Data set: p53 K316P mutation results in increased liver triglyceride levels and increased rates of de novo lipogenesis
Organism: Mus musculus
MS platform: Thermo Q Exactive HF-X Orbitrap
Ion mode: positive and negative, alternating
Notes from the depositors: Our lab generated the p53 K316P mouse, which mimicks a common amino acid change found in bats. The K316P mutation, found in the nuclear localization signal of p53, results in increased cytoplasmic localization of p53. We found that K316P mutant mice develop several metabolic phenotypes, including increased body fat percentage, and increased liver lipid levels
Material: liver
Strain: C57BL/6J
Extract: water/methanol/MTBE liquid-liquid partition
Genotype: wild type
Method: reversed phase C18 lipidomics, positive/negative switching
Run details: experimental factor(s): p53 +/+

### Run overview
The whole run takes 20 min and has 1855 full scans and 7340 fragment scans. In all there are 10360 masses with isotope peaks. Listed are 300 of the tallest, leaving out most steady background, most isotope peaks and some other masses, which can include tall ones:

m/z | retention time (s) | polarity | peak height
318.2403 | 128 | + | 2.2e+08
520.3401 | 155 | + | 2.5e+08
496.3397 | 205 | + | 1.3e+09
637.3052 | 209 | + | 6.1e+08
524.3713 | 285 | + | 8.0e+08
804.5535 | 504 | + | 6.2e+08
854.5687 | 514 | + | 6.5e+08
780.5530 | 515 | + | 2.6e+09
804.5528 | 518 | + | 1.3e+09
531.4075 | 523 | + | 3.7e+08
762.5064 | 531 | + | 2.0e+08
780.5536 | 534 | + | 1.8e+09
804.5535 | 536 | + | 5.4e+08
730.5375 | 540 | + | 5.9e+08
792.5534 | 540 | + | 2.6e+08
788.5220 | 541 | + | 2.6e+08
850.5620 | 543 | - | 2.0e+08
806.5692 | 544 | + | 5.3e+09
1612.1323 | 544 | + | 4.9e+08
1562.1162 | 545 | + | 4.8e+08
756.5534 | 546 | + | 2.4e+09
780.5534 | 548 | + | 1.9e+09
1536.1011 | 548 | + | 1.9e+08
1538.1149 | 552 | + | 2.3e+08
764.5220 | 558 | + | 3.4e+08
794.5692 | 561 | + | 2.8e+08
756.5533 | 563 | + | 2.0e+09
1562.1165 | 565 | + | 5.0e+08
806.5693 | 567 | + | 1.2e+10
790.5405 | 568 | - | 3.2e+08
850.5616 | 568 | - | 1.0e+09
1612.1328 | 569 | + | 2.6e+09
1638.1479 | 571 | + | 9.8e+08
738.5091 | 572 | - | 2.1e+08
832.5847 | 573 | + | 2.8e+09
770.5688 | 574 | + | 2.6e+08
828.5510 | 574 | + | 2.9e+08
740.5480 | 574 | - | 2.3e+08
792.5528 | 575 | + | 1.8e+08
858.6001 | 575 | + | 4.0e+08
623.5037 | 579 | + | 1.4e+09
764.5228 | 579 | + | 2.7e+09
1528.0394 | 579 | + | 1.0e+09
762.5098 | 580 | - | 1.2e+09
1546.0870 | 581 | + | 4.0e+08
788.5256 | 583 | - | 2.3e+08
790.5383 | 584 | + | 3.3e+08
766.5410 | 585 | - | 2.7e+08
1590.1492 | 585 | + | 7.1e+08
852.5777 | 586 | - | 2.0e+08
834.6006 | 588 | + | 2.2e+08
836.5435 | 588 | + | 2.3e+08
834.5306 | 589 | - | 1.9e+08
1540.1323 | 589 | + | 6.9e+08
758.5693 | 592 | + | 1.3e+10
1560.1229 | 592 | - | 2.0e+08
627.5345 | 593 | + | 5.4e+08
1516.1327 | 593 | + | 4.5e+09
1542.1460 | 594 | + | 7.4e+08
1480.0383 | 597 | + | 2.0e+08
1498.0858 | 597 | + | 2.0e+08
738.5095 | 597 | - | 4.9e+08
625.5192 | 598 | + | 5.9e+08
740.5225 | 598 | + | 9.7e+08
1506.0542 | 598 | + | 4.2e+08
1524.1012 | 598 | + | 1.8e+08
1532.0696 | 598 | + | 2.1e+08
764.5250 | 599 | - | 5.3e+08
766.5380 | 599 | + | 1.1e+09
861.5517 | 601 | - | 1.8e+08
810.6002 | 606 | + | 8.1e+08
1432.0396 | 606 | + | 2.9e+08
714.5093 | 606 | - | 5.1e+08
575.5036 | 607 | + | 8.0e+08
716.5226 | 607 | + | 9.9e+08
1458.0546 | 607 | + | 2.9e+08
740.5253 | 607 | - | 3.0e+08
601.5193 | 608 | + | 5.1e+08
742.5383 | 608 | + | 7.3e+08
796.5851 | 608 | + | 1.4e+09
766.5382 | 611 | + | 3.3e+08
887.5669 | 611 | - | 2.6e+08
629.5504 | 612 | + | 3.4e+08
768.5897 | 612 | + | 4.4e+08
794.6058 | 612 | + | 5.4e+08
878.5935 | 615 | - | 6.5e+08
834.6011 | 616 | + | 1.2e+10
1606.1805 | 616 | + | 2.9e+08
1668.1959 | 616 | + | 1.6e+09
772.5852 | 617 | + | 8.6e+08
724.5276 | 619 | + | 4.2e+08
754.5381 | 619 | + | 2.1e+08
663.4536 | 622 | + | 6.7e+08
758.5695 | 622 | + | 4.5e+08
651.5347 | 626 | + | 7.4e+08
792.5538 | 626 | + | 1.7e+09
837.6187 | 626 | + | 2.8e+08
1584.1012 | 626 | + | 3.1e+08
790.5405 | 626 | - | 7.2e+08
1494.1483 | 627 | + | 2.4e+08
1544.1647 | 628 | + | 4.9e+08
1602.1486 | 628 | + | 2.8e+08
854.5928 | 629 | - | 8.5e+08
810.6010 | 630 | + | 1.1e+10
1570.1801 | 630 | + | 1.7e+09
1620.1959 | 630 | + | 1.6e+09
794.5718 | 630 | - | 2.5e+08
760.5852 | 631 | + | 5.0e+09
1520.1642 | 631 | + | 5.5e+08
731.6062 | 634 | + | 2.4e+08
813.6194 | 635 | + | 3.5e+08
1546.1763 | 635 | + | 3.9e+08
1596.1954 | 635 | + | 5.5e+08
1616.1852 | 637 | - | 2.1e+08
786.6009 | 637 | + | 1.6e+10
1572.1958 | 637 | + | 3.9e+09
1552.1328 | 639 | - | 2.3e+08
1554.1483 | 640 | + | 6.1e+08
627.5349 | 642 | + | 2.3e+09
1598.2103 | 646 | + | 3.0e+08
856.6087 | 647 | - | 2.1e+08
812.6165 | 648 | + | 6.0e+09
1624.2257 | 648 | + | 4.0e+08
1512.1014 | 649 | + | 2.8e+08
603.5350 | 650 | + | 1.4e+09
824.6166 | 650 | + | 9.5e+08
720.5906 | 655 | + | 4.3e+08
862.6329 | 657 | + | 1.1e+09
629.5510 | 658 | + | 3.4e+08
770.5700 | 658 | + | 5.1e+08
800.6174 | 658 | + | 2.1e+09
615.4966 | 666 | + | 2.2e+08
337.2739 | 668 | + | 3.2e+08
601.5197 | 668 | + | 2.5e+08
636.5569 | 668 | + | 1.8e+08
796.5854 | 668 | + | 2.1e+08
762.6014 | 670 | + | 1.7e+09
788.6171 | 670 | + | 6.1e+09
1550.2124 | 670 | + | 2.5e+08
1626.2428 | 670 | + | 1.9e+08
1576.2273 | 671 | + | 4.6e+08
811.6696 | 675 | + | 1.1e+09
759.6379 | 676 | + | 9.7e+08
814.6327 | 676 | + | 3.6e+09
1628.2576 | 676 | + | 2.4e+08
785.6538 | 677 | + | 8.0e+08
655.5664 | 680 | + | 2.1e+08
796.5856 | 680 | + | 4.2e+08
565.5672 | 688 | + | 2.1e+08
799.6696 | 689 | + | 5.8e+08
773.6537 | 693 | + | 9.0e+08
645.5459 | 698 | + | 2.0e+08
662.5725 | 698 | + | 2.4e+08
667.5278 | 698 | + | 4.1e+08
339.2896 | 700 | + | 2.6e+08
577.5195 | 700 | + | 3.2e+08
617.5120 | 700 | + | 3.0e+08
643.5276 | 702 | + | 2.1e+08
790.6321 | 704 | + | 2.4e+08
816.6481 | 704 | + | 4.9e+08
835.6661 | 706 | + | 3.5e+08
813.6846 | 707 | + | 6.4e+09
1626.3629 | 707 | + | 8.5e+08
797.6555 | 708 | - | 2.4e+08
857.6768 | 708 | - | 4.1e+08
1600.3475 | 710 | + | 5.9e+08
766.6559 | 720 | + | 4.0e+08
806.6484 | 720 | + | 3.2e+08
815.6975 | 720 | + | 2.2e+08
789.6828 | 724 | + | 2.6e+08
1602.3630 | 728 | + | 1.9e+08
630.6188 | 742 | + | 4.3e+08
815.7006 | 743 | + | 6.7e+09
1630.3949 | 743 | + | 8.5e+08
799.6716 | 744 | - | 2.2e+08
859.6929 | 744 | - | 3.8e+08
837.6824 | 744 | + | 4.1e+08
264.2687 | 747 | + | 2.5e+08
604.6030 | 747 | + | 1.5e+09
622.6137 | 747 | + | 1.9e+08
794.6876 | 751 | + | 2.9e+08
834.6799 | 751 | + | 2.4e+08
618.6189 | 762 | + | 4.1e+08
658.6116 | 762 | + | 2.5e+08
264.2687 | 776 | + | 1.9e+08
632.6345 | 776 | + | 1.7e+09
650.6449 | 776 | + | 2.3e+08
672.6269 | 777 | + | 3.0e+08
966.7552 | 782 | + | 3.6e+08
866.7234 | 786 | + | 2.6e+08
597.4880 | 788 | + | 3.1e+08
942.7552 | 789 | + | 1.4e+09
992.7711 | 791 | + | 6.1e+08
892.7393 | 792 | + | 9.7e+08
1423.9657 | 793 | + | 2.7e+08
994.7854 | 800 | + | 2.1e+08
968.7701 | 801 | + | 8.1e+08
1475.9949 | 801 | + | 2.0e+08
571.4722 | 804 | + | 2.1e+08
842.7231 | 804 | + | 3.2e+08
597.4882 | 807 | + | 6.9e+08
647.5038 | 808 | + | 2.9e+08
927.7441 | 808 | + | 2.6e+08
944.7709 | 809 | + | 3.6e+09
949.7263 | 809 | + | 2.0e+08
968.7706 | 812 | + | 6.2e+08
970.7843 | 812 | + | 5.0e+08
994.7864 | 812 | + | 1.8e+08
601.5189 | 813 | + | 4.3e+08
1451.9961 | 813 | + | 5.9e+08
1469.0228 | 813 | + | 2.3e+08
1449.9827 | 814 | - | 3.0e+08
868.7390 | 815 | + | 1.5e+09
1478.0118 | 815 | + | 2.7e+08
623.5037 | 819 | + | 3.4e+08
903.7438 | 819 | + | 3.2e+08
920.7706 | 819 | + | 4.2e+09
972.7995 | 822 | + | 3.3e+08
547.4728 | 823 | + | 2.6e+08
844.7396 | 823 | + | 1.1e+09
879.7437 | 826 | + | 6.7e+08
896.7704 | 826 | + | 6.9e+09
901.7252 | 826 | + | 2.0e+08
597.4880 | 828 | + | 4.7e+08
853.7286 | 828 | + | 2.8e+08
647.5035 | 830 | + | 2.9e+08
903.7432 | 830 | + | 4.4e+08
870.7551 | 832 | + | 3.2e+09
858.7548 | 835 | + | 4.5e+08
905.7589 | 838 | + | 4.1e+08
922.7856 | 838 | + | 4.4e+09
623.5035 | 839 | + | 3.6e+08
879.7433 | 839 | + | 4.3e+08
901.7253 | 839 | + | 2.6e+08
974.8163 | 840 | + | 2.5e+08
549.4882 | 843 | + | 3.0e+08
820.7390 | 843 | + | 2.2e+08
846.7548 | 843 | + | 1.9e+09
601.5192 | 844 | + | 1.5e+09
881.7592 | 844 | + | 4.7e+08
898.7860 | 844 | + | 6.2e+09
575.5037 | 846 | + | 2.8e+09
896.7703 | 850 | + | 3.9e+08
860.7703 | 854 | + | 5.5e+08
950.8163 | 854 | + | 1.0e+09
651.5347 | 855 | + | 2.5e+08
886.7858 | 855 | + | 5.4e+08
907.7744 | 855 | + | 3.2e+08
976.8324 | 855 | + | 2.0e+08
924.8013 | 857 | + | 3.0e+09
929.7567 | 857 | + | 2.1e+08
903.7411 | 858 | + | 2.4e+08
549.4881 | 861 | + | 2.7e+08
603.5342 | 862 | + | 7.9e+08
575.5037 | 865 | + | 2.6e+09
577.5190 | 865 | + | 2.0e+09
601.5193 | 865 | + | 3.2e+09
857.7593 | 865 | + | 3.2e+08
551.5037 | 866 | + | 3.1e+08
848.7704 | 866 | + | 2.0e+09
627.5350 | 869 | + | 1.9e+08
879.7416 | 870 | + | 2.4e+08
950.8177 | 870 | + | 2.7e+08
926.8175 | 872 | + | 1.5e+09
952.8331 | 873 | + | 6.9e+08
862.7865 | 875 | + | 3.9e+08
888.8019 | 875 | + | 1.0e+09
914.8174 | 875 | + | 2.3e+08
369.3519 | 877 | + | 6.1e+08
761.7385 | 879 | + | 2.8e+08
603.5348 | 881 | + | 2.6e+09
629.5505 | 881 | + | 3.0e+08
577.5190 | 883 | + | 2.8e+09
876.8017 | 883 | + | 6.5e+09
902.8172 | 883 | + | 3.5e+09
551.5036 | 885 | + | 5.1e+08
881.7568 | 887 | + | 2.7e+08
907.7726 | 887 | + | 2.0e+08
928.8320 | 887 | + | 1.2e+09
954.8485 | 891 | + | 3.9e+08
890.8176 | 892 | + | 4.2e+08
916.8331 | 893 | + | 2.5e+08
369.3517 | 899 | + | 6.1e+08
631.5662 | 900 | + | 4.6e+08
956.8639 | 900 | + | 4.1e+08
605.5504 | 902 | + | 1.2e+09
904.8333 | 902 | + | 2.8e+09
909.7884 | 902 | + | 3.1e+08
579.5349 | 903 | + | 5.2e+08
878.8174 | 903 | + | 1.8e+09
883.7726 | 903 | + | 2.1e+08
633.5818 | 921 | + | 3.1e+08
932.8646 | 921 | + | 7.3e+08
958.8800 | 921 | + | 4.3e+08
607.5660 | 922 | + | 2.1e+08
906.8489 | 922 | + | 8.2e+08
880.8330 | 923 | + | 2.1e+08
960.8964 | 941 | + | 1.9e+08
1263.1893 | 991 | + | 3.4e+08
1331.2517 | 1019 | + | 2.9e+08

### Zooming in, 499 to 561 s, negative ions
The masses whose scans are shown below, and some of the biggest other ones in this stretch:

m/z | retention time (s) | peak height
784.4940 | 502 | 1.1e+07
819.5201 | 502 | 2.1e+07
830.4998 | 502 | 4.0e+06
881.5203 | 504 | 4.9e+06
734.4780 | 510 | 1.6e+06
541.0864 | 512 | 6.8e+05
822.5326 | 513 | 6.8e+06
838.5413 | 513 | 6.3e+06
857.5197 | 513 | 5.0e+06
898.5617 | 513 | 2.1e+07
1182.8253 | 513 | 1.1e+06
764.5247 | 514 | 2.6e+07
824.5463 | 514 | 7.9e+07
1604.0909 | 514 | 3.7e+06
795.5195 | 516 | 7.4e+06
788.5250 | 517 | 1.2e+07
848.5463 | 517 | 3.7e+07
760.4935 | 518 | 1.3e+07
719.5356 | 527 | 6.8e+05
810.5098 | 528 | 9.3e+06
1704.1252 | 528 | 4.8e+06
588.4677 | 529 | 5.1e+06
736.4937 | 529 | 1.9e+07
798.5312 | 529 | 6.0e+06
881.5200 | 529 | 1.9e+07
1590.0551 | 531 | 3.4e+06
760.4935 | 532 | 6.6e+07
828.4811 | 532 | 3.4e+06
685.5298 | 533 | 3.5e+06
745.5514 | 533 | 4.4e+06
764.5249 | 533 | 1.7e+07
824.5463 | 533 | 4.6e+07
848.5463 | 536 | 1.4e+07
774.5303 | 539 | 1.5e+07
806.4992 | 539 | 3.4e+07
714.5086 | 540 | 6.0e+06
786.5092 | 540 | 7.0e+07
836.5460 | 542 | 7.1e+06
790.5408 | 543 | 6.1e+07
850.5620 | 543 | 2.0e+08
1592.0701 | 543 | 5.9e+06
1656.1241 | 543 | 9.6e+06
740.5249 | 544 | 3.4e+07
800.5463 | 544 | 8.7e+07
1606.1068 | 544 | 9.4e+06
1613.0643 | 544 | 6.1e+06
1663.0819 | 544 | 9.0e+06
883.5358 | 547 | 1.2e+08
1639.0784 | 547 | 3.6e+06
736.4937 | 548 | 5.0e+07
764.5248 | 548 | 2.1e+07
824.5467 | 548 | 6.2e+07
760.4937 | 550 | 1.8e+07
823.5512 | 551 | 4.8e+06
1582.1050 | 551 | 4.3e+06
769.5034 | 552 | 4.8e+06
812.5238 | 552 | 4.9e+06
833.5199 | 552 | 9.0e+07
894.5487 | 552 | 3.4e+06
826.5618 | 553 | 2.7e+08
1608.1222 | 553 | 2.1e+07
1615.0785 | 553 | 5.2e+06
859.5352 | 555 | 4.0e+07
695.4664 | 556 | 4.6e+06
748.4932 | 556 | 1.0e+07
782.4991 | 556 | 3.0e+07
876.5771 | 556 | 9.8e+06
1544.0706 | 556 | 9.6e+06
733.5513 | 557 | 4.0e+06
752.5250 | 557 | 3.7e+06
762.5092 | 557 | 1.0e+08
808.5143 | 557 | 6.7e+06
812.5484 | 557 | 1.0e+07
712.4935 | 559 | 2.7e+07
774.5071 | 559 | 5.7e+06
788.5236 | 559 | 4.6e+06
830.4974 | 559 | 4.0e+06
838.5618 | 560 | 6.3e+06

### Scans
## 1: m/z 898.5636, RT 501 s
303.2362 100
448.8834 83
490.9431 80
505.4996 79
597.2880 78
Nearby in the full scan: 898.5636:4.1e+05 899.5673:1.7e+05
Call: Tentative composition C51H81NO10P-. A better scan would help confirm this.

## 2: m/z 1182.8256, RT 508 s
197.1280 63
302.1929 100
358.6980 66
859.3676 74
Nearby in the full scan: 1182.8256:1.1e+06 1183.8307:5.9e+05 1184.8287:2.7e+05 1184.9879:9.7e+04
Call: Tentative composition C62H108N11O11-. Another ion of the same compound would help confirm this.

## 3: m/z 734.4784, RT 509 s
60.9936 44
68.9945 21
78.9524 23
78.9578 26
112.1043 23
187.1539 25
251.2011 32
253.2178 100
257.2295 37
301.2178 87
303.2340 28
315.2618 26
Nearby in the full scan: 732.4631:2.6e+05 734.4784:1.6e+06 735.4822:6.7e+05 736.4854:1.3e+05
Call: Ion C41H69NO8P-, likely [M-H]- of C41H70NO8P; structure open. Class: Glycerophospholipids.
Assigned peaks:
- 60.9936 CHO3-
- 253.2178 C16H29O2-
- 301.2178 C20H29O2-
- 303.2340 C20H31O2-

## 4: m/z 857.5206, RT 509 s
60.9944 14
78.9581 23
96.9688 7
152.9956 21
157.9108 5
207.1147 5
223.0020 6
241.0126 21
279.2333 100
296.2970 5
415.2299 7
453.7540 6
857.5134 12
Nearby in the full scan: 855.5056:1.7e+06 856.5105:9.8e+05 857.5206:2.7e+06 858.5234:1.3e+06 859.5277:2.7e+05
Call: Fragments are those of a phosphatidylinositol. Mass fits PI 18:2_18:2, C45H79O13P, as [M-H]-. Double-bond positions are not determined.
Assigned peaks:
- 152.9956 C3H6O5P-
- 223.0020 C6H8O7P-
- 241.0126 C6H10O8P-
- 279.2333 C18H31O2-
- 415.2299 C28H31O3-
- 857.5134 precursor

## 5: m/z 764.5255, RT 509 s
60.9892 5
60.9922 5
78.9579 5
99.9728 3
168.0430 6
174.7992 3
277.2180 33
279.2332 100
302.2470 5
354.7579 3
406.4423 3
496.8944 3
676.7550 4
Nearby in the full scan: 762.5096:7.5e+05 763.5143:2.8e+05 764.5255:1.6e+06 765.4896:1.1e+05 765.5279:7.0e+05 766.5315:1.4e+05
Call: Ion C43H75NO8P-, likely [M-H]- of C43H76NO8P; structure open. Class: Glycerophospholipids.
Assigned peaks:
- 168.0430 C4H11NO4P-
- 277.2180 C18H29O2-
- 279.2332 C18H31O2-

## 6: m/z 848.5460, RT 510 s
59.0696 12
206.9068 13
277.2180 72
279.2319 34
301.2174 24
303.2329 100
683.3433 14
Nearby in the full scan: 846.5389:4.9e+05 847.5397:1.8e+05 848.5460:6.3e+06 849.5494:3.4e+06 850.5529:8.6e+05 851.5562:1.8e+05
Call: Ion C47H79NO10P-, likely [M+HCOO]- of C46H78NO8P; structure open. Class: Glycerophospholipids.
Assigned peaks:
- 277.2180 C18H29O2-
- 301.2174 C20H29O2-
- 303.2329 C20H31O2-

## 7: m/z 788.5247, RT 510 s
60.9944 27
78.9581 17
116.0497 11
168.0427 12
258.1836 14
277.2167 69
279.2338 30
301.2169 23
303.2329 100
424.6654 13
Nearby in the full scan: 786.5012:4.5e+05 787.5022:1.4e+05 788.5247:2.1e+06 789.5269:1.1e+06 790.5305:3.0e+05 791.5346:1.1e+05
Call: Ion C45H75NO8P-, likely [M-H]- of C45H76NO8P; structure open.

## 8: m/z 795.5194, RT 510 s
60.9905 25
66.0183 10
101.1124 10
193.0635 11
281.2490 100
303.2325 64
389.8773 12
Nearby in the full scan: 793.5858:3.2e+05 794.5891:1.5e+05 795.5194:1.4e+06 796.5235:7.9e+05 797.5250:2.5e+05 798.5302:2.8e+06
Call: Ion C44H76O10P-, likely [M-H]- of C44H77O10P; structure open. Class: Glycerophospholipids. A better scan would help confirm this.
Assigned peaks:
- 193.0635 C7H14O4P-
- 281.2490 C18H33O2-

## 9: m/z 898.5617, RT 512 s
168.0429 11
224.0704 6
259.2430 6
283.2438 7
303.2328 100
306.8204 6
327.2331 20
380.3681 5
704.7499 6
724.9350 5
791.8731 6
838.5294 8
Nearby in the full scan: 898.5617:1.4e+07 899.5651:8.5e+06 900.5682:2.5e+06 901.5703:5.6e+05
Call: Ion C51H81NO10P-, likely [M+HCOO]- of C50H80NO8P; structure open. Class: Glycerophospholipids.
Assigned peaks:
- 168.0429 C4H11NO4P-
- 224.0704 C7H15NO5P-
- 283.2438 C21H31-
- 303.2328 C20H31O2-

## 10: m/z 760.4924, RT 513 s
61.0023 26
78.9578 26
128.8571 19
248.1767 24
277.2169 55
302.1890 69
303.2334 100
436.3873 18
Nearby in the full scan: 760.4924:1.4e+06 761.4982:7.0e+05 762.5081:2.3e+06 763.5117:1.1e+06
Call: Likely the lipid PE 36:4 (C41H74NO8P, [M+Na-2H]-). Another ion of the same compound would help confirm this.
Assigned peaks:
- 277.2169 C16H30NaO2-
- 303.2334 C20H31O2-

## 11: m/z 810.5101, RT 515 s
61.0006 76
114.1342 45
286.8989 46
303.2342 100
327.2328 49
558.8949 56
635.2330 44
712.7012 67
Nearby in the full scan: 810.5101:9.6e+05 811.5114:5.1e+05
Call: Tentative composition C47H73NO8P-. A better scan would help confirm this. Much of the strong signal is not assigned to this ion.

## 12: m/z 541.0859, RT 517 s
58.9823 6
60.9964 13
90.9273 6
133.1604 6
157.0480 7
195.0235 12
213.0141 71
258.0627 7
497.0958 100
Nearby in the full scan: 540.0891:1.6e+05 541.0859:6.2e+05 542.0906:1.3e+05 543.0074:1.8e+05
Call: Unassigned.

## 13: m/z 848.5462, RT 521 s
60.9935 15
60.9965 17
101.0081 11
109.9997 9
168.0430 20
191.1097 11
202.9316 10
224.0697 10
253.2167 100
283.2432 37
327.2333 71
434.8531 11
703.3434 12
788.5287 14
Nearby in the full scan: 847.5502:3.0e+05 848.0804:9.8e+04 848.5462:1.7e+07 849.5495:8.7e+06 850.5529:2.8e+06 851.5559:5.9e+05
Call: PC 16:1_22:6, C46H78NO8P, [M+HCOO]-; phosphatidylcholine by its class-specific fragments. Chain lengths come from the fragments; sn-positions and double-bond positions are open.
Assigned peaks:
- 60.9935 CHO3-
- 168.0430 C4H11NO4P-
- 224.0697 C7H15NO5P-
- 283.2432 C21H31-
- 327.2333 C22H31O2-
- 788.5287 C45H75NO8P-

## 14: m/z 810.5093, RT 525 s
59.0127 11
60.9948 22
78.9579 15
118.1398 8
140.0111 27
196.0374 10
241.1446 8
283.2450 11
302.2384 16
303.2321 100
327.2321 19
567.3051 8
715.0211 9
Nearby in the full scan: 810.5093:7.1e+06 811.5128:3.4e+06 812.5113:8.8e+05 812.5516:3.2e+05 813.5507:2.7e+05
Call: Level 3: PE 20:4_22:6 | C47H74NO8P | [M-H]-. Double-bond positions are not determined.
Assigned peaks:
- 140.0111 C6H4O4-•
- 241.1446 C13H21O4-
- 283.2450 C21H31-
- 327.2321 C15H36O5P-

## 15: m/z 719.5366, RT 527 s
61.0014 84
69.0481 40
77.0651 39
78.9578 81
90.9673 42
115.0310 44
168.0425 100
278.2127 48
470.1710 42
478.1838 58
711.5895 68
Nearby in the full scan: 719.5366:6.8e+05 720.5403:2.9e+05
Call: Tentative composition C38H76N2O8P-. A better scan would help confirm this. Much of the strong signal is not assigned to this ion.

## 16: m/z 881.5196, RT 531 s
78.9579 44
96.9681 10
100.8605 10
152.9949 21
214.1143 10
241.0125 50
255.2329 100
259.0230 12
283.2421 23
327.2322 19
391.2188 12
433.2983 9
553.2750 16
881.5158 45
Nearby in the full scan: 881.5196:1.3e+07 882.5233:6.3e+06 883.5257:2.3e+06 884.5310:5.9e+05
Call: PI 16:0_22:6, C47H79O13P, [M-H]-; phosphatidylinositol by its class-specific fragments. Chain lengths come from the fragments; sn-positions and double-bond positions are open.
Assigned peaks:
- 241.0125 C6H10O8P-
- 255.2329 C16H31O2-
- 259.0230 C6H12O9P-
- 327.2322 C15H36O5P-
- 433.2983 C26H41O5-
- 881.5158 precursor

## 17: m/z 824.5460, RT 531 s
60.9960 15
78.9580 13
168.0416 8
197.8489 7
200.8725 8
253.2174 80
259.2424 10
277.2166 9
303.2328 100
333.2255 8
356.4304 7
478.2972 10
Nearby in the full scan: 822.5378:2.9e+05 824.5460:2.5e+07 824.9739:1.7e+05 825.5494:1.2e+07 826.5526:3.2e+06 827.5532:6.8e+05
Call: Ion C45H79NO10P-, likely [M+HCOO]- of C44H78NO8P; structure open. Class: Glycerophospholipids.
Assigned peaks:
- 253.2174 C16H29O2-
- 303.2328 C20H31O2-
- 478.2972 C23H45NO7P-

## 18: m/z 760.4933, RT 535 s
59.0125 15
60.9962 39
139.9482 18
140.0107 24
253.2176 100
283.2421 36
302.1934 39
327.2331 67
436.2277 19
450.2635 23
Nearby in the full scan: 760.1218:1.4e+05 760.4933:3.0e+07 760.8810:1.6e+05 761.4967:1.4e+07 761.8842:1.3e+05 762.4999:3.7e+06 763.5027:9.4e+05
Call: Ion C43H71NO8P-, likely [M-H]- of C43H72NO8P; structure open. Class: Glycerophospholipids.
Assigned peaks:
- 253.2176 C16H29O2-
- 302.1934 C22H24N-
- 436.2277 C23H35NO5P-
- 450.2635 C21H41NO7P-

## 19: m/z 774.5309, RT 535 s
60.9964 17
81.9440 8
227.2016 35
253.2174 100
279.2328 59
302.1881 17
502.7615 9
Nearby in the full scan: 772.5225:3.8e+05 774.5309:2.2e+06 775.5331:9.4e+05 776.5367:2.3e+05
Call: Ion C41H77NO10P-, likely [M+HCOO]- of C40H76NO8P; structure open. Class: Glycerophospholipids.
Assigned peaks:
- 227.2016 C14H27O2-
- 253.2174 C16H29O2-

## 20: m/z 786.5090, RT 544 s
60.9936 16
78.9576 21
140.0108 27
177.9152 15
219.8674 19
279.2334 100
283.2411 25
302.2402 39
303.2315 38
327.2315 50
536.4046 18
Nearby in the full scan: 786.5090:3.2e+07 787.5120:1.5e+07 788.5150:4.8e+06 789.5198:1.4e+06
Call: Ion C45H73NO8P-, likely [M-H]- of C45H74NO8P; structure open. Class: Glycerophospholipids.
Assigned peaks:
- 60.9936 CHO3-
- 279.2334 C18H31O2-
- 327.2315 C15H36O5P-

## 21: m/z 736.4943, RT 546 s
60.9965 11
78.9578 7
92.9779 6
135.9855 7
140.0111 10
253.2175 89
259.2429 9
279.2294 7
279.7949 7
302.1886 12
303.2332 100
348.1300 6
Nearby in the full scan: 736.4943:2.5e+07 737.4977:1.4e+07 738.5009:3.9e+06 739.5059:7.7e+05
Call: PE 16:1_20:4, C41H72NO8P, [M-H]-; phosphatidylethanolamine by its class-specific fragments.
Assigned peaks:
- 140.0111 C6H4O4-•
- 253.2175 C16H29O2-
- 303.2332 C20H31O2-

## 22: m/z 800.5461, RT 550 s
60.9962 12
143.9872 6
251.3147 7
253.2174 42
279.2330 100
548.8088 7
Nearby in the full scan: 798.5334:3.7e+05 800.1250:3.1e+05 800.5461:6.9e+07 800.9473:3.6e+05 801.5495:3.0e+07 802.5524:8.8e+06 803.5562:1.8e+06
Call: Ion C43H79NO10P-, likely [M+HCOO]- of C42H78NO8P; structure open. Class: Glycerophospholipids.
Assigned peaks:
- 253.2174 C16H29O2-
- 279.2330 C18H31O2-

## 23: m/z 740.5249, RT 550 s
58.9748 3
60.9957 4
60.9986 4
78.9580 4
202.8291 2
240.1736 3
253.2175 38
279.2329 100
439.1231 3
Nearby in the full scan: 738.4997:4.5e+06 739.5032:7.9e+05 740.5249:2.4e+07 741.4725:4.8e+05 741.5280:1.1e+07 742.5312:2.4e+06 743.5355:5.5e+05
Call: Ion C41H75NO8P-, likely [M-H]- of C41H76NO8P; structure open. Class: Glycerophospholipids.
Assigned peaks:
- 253.2175 C16H29O2-
- 279.2329 C18H31O2-

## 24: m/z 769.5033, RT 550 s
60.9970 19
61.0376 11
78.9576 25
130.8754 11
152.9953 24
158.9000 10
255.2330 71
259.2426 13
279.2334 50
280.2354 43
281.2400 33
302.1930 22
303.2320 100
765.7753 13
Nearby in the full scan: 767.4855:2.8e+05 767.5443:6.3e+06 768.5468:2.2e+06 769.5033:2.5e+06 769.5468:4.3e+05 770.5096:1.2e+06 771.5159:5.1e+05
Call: PG 36:4, C42H75O10P, [M-H]-; phosphatidylglycerol (or its isomer BMP) by its class-specific fragments.
Assigned peaks:
- 255.2330 C16H31O2-
- 279.2334 C18H31O2-

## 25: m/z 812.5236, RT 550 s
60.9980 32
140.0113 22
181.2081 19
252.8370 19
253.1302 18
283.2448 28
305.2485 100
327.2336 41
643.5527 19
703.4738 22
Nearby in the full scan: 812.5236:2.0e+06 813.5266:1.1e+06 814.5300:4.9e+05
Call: PE 20:3_22:6, C47H76NO8P, [M-H]-; phosphatidylethanolamine by its class-specific fragments. Chain lengths come from the fragments; sn-positions and double-bond positions are open.
Assigned peaks:
- 140.0113 C6H4O4-•
- 283.2448 C21H31-
- 305.2485 C20H33O2-
- 327.2336 C22H31O2-
- 703.4738 C41H68O7P-

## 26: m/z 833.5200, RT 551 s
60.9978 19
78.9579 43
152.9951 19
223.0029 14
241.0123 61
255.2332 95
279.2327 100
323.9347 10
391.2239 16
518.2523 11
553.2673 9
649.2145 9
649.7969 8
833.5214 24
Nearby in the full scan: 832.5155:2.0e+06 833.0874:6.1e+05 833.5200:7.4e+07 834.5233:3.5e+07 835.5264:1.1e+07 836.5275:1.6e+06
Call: Fragments are those of a phosphatidylinositol. Mass fits PI 16:0_18:2, C43H79O13P, as [M-H]-.
Assigned peaks:
- 223.0029 C6H8O7P-
- 241.0123 C6H10O8P-
- 255.2332 C16H31O2-
- 833.5214 precursor

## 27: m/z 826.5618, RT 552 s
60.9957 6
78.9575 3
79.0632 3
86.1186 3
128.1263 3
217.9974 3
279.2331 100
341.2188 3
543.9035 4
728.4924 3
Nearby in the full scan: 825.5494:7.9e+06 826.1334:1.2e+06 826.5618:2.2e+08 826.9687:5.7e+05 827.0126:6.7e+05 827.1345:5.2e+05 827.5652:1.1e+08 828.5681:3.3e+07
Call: Tentatively the lipid PC 36:4 (C44H80NO8P, [M+HCOO]-).
Assigned peaks:
- 279.2331 C18H31O2-

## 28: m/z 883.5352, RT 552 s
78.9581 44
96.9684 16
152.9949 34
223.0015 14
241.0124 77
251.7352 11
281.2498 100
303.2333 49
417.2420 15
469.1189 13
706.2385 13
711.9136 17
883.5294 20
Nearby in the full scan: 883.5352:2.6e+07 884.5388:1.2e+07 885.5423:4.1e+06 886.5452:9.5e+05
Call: The fragments point to phosphatidylinositol: PI 18:1_20:4, C47H81O13P, [M-H]-. Double-bond positions are not determined.
Assigned peaks:
- 223.0015 C6H8O7P-
- 241.0124 C6H10O8P-
- 281.2498 C18H33O2-
- 303.2333 C20H31O2-
- 417.2420 C21H38O6P-
- 883.5294 precursor

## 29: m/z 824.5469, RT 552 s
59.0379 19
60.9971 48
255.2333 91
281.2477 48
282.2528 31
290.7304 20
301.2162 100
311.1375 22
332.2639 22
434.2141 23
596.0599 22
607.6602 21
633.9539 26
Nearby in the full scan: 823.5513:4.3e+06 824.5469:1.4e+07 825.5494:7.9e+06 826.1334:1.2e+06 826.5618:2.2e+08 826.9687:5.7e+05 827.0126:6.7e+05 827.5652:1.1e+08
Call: Tentative composition C45H79NO10P-. A better scan would help confirm this.

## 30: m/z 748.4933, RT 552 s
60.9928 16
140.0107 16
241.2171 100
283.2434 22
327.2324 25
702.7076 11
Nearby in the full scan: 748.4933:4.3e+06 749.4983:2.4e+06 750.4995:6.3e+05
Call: Ion formula C42H71NO8P-; adduct and structure open.

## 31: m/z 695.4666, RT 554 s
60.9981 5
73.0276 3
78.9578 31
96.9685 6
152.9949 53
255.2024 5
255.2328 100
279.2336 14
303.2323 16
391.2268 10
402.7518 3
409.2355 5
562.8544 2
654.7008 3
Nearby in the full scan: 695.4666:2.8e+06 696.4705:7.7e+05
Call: PA 36:4, C39H69O8P, [M-H]-; phosphatidic acid by its class-specific fragments.
Assigned peaks:
- 279.2336 C18H31O2-
- 391.2268 C19H36O6P-

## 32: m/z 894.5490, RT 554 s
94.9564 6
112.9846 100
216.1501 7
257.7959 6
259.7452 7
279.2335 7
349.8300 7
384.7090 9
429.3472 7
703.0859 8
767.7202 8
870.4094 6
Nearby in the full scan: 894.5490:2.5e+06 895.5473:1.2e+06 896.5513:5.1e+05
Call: Elutes with scan 27, and the two masses fit one molecule, C44H80NO8P, as [M+HCOO]- there and [M+HCOO+HCOONa]- here. The ion is then C46H82NNaO12P-.

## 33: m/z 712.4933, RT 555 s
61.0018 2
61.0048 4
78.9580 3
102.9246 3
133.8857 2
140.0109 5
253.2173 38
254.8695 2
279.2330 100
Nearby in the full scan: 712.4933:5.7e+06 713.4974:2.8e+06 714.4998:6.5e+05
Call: [M-H]- of PE 16:1_18:2, C39H72NO8P (rule-based lipid annotation).
Assigned peaks:
- 253.2173 C16H29O2-
- 279.2330 C18H31O2-

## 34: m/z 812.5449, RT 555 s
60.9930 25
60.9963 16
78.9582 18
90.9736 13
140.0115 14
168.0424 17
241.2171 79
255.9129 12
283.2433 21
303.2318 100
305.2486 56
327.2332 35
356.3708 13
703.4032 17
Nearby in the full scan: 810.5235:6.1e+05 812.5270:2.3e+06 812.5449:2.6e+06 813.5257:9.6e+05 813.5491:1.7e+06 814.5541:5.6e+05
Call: Tentative composition C44H79NO10P-. Another ion of the same compound would help confirm this.

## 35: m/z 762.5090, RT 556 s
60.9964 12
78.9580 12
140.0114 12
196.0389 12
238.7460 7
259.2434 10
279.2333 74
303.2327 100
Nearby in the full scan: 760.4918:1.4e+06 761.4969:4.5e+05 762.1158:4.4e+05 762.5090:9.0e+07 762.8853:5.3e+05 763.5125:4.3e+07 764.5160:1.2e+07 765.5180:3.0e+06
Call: Fragments are those of a phosphatidylethanolamine. Mass fits PE 18:2_20:4, C43H74NO8P, as [M-H]-. Chain lengths come from the fragments; sn-positions and double-bond positions are open.
Assigned peaks:
- 140.0114 C2H7NO4P-
- 196.0389 C5H11NO5P-
- 259.2434 C19H31-
- 279.2333 C18H31O2-

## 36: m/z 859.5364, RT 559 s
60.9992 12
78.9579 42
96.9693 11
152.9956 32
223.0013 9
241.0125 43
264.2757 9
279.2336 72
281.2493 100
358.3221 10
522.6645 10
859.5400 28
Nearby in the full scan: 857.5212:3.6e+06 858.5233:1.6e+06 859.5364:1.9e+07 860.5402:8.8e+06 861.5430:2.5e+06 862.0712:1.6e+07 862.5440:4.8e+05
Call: PI 18:1_18:2, C45H81O13P, [M-H]-; phosphatidylinositol by its class-specific fragments.
Assigned peaks:
- 96.9693 H2O4P-
- 152.9956 C3H6O5P-
- 223.0013 C6H8O7P-
- 241.0125 C6H10O8P-
- 279.2336 C18H31O2-
- 281.2493 C18H33O2-
- 859.5400 precursor

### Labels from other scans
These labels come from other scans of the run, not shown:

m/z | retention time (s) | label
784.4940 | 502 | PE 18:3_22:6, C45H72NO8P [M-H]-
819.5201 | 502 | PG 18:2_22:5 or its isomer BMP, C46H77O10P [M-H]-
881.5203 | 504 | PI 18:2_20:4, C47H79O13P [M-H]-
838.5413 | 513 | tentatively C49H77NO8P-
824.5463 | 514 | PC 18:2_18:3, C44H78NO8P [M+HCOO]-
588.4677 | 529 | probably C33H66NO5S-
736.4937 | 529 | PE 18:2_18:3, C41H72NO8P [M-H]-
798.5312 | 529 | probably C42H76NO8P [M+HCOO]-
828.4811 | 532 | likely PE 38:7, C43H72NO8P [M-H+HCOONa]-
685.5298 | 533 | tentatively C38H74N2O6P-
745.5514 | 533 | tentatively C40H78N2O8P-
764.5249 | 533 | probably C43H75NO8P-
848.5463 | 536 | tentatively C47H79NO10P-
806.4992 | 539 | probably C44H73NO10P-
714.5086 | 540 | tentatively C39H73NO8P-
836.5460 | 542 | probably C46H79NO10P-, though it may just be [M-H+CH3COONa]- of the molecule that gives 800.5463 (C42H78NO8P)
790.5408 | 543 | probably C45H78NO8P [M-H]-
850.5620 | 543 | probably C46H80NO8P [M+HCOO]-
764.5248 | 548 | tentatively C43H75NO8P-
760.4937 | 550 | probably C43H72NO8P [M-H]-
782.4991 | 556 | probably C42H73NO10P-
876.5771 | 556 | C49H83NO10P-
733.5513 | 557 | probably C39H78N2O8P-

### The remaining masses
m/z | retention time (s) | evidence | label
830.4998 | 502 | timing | probably [M+HCOO]- of the molecule that gives 784.4940 (PE 18:3_22:6)
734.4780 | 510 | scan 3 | probably C41H70NO8P [M-H]-
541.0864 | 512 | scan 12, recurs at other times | unassigned (perhaps background, or a peak's tail)
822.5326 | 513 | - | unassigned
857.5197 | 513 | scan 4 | PI 18:2_18:2, C45H79O13P [M-H]-
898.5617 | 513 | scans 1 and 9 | probably C50H80NO8P [M+HCOO]-
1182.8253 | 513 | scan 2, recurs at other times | tentatively C62H108N11O11- (perhaps background, or a peak's tail)
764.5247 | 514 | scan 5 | probably C43H76NO8P [M-H]-
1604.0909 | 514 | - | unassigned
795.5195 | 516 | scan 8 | probably C44H77O10P [M-H]-
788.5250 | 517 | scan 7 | probably C45H76NO8P [M-H]-
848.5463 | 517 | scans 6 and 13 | PC 16:1_22:6, C46H78NO8P [M+HCOO]-
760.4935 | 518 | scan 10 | likely PE 36:4, C41H74NO8P [M+Na-2H]-
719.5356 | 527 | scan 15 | tentatively C38H76N2O8P- (the spectrum may be mixed)
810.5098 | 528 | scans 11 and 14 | PE 20:4_22:6, C47H74NO8P [M-H]-
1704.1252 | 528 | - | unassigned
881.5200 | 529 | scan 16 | PI 16:0_22:6, C47H79O13P [M-H]-
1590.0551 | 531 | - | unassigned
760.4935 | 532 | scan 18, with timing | probably [M-H]- of the molecule that gives 828.4811 (likely PE 38:7)
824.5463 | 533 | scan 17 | probably C44H78NO8P [M+HCOO]-
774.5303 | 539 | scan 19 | probably C40H76NO8P [M+HCOO]-
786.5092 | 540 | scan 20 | probably C45H74NO8P [M-H]-
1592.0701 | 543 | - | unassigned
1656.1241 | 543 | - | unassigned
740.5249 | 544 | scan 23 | probably C41H76NO8P [M-H]-
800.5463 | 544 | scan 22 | probably C42H78NO8P [M+HCOO]-
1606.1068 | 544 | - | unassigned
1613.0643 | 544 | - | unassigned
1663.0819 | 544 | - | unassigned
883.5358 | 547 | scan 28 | PI 18:1_20:4, C47H81O13P [M-H]-
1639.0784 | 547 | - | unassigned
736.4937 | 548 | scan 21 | PE 16:1_20:4, C41H72NO8P [M-H]-
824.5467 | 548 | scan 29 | tentatively C45H79NO10P-
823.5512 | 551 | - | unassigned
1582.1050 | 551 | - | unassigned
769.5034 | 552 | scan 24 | PG 36:4 or its isomer BMP, C42H75O10P [M-H]-
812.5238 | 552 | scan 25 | PE 20:3_22:6, C47H76NO8P [M-H]-
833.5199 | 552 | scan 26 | PI 16:0_18:2, C43H79O13P [M-H]-
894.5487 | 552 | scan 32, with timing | probably [M+HCOO+HCOONa]- of the molecule that gives 826.5618 (tentatively PC 36:4)
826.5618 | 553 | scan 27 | tentatively PC 36:4, C44H80NO8P [M+HCOO]-
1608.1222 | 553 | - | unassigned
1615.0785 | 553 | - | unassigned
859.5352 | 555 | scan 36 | PI 18:1_18:2, C45H81O13P [M-H]-
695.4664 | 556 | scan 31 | PA 36:4, C39H69O8P [M-H]-
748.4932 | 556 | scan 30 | probably C42H71NO8P-
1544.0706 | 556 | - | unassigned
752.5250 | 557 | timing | probably [M-H]- of the molecule that gives 812.5484 (tentatively C42H76NO8P)
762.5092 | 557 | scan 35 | PE 18:2_20:4, C43H74NO8P [M-H]-
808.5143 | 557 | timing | probably [M+HCOO]- of the molecule that gives 762.5092 (PE 18:2_20:4)
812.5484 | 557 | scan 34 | tentatively C44H79NO10P-, which with 752.5250 and 774.5071 fits [M+CH3COO]- of C42H76NO8P
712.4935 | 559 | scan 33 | PE 16:1_18:2, C39H72NO8P [M-H]-
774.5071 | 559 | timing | probably [M+Na-2H]- of the molecule that gives 812.5484 (tentatively C42H76NO8P)
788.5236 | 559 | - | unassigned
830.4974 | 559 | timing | probably [M-H+HCOONa]- of the molecule that gives 762.5092 (PE 18:2_20:4)
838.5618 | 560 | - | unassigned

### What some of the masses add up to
- At 502 s, 2 masses probably come from one molecule, PE 18:3_22:6 (C45H72NO8P): 784.4940 [M-H]- and 830.4998 [M+HCOO]-.
- At 532 s, 2 masses probably come from one molecule, likely PE 38:7 (C43H72NO8P): 828.4811 [M-H+HCOONa]- and 760.4935 [M-H]-.
- At 553 s, 2 masses probably come from one molecule, tentatively PC 36:4 (C44H80NO8P): 826.5618 [M+HCOO]- and 894.5487 [M+HCOO+HCOONa]-.
- At 557 s, 3 masses probably come from one molecule, PE 18:2_20:4 (C43H74NO8P): 762.5092 [M-H]-, 808.5143 [M+HCOO]- and 830.4974 [M-H+HCOONa]-.
- At 557 s, 3 masses probably come from one molecule, C42H76NO8P: 812.5484 [M+CH3COO]-, 752.5250 [M-H]- and 774.5071 [M+Na-2H]-.